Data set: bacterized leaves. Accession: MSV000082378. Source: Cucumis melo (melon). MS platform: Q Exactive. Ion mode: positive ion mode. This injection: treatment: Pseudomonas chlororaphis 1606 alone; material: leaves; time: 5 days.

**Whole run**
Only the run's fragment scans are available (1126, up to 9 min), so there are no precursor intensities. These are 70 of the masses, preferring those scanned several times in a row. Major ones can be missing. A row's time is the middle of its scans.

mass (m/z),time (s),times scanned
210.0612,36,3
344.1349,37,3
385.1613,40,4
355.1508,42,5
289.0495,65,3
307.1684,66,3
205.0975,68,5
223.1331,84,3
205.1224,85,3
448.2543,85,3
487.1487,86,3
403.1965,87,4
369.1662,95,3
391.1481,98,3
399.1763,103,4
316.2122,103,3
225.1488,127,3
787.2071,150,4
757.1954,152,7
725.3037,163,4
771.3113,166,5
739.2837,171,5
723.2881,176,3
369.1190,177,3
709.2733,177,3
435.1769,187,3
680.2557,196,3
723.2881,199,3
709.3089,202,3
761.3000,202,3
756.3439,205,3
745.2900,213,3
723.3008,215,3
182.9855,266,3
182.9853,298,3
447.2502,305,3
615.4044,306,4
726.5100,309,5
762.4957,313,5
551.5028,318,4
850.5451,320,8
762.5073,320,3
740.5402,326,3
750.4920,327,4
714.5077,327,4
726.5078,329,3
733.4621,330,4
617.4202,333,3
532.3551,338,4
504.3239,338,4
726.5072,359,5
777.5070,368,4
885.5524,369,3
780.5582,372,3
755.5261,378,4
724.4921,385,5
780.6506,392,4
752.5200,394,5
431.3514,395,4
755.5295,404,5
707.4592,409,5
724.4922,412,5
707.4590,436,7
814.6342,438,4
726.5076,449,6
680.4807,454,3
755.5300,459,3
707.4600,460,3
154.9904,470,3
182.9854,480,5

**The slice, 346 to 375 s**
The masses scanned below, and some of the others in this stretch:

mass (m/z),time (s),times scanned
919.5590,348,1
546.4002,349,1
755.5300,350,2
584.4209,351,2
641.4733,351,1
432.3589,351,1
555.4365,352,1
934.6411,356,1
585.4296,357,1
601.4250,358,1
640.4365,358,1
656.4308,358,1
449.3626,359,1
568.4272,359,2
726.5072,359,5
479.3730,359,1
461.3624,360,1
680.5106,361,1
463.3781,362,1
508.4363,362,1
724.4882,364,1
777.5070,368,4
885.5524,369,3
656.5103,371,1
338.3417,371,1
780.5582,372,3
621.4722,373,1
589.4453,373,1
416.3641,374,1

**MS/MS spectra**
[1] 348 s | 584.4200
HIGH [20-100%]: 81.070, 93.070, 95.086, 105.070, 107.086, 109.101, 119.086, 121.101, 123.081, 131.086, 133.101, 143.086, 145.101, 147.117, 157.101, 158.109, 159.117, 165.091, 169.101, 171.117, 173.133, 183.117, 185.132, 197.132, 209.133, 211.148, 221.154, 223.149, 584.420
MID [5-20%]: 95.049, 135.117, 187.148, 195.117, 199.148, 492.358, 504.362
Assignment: Fragments with one fitting formula: 171.117 C13H15+, 159.117 C12H15+, 157.101 C12H13+, 145.101 C11H13+, 119.086 C9H11+.

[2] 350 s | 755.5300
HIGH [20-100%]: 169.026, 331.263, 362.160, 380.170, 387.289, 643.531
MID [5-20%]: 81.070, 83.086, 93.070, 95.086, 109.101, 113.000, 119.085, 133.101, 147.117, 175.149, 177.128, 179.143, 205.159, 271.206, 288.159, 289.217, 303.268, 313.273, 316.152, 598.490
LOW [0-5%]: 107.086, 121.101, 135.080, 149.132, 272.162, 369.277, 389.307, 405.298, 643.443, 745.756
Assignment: Fragments with one fitting formula: 147.117 C11H15+, 133.101 C10H13+, 109.101 C8H13+, 95.086 C7H11+, 81.070 C6H9+.

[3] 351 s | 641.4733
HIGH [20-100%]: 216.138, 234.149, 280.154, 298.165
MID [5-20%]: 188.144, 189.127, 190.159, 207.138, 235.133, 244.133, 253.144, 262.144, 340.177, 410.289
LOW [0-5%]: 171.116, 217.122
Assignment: Tentative composition C35H65N2O8+. (p = 0.67)

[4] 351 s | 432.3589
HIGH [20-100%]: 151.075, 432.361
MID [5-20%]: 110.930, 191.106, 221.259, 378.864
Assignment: Candidate ion formulas, none certain: C26H46N3O2+ 0.48.

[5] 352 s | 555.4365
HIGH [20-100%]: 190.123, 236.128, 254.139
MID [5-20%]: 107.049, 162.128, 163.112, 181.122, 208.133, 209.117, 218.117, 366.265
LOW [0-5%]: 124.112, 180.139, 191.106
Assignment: Tentative composition C31H59N2O6+. (p = 0.57)

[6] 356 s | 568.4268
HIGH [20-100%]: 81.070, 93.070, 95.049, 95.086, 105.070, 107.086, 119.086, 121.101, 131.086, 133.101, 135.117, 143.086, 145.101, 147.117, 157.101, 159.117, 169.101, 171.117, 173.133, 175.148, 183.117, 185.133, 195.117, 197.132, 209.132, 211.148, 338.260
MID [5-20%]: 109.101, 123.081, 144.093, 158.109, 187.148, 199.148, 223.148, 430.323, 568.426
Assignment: Fragments with one fitting formula: 157.101 C12H13+, 145.101 C11H13+, 133.101 C10H13+, 119.086 C9H11+, 105.070 C8H9+. Candidate ion formulas, none certain: C38H54N3O+ 0.29.

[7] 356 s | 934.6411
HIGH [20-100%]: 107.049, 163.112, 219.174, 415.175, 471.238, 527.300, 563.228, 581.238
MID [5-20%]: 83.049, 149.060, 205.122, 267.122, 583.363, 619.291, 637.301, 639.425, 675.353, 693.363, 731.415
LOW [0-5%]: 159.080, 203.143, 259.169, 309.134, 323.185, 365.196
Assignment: [M+NH4]+ of C56H84O10, probably CC(C)(C)c1cc(CCC(=O)OCC(CO)(COC(=O)CCc2cc(C(C)(C)C)c(O)c(C(C)(C)C)c2)COC(=O)CCc2cc(C(C)(C)C)c(O)c(C(C)(C)C)c2)cc(C(C)(C)C)c1O. (p = 0.75).
Possible structures for C56H84O10 [M+NH4]+ (probability):
  CC(C)(C)c1cc(CCC(=O)OCC(CO)(COC(=O)CCc2cc(C(C)(C)C)c(O)c(C(C)(C)C)c2)COC(=O)CCc2cc(C(C)(C)C)c(O)c(C(C)(C)C)c2)cc(C(C)(C)C)c1O, p=0.75
  something else, p=0.25

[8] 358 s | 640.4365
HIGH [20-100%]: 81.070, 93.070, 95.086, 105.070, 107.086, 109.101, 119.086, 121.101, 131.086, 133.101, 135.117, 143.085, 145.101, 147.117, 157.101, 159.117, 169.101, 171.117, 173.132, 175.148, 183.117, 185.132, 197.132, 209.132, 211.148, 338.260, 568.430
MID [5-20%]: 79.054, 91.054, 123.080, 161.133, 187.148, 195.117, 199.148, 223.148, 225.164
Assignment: Assigned product ions: 145.101 C11H13+, 133.101 C10H13+, 119.086 C9H11+. Tentative composition C42H58NO4+. (p = 0.72)

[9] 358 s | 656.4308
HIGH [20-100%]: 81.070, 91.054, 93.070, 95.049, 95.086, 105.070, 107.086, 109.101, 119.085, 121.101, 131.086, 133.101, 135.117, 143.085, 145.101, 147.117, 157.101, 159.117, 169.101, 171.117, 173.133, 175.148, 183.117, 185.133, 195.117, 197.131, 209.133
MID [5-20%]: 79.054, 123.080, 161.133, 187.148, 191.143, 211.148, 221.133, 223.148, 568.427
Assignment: Fragments with one fitting formula: 157.101 C12H13+, 145.101 C11H13+, 133.101 C10H13+, 119.085 C9H11+, 105.070 C8H9+. Candidate ion formulas, none certain: C42H58NO5+ 0.49.

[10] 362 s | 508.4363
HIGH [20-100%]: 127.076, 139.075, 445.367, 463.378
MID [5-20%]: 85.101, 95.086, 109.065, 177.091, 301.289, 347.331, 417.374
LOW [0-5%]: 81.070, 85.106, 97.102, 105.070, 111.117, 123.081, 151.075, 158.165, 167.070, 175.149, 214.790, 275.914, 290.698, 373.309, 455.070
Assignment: Losses from the precursor: C2H7N to 463.378, C3H9NO2 to 417.374. Tentative composition C31H58NO4+. (p = 0.83)

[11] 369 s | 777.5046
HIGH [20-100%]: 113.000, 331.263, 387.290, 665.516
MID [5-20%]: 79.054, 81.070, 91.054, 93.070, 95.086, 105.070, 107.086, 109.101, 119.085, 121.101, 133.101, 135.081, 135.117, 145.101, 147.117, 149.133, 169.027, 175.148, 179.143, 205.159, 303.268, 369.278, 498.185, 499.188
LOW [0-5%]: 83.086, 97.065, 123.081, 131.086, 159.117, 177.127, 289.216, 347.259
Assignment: Fragments with one fitting formula: 121.101 C9H13+, 119.085 C9H11+, 107.086 C8H11+, 95.086 C7H11+, 93.070 C7H9+.

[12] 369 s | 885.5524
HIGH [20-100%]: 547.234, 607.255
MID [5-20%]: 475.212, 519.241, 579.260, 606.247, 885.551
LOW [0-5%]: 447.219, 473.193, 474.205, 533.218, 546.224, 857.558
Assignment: Tentatively Pheophytin-b, C=Cc1c(C)c2cc3nc(c4c5[nH]c(cc6nc(cc1[nH]2)C(C=O)=C6CC)c(C)c5C(=O)C4C(=O)OC)C(CCC(=O)OCC=C(C)CCCC(C)CCCC(C)CCCC(C)C)C3C or a related isomer (C55H72N4O6, [M+H]+). (p = 0.66)

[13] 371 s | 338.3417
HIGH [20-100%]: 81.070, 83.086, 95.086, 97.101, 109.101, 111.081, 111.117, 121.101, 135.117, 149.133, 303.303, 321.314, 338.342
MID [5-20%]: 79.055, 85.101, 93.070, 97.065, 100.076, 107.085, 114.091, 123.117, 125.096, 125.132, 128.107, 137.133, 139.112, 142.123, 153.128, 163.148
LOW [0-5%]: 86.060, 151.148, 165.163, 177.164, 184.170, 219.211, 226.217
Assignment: Losses from the precursor: NH3 to 321.314, H2O + NH3 to 303.303. C22H44NO+; most likely C22H43NO as [M+H]+. No structure assigned. (p = 0.98)

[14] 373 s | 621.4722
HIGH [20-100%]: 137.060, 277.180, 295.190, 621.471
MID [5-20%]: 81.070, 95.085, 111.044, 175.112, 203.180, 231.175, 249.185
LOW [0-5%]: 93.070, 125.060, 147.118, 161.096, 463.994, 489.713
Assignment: Peaks explained: 295.190 C17H27O4+, 277.180 C17H25O3+, 249.185 C16H25O2+, 231.175 C16H23O+, 137.060 C8H9O2+, 111.044 C6H7O2+. Tentative composition C37H65O7+. (p = 0.64)

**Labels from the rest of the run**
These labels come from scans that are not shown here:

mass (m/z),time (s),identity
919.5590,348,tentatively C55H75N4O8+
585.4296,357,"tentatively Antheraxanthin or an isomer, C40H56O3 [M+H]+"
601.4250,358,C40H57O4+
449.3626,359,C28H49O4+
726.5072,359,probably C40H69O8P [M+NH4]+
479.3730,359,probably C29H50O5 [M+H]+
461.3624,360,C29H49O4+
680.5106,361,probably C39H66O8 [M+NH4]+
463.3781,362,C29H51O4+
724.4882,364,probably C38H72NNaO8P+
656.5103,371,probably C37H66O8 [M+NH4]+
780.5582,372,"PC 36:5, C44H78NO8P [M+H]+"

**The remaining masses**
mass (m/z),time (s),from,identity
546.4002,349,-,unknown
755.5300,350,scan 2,unknown
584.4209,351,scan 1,unknown
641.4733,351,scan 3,tentatively C35H65N2O8+
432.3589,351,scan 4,unknown
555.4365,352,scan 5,tentatively C31H59N2O6+
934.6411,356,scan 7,"likely CC(C)(C)c1cc(CCC(=O)OCC(CO)(COC(=O)CCc2cc(C(C)(C)C)c(O)c(C(C)(C)C)c2)COC(=O)CCc2cc(C(C)(C)C)c(O)c(C(C)(C)C)c2)cc(C(C)(C)C)c1O, C56H84O10 [M+NH4]+, usually a lab contaminant"
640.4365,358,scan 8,tentatively C42H58NO4+
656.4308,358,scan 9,unknown
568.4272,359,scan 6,unknown
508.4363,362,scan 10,tentatively C31H58NO4+
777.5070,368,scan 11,unknown
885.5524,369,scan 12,"tentatively Pheophytin-b or an isomer, C55H72N4O6 [M+H]+"
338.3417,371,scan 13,probably C22H43NO [M+H]+
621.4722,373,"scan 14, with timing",probably [M+H-H2O]+ of the molecule that gives 656.5103 (C37H66O8)
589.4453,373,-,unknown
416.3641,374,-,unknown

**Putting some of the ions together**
- At 371 s, 2 masses probably come from one molecule, C37H66O8: 656.5103 [M+NH4]+ and 621.4722 [M+H-H2O]+.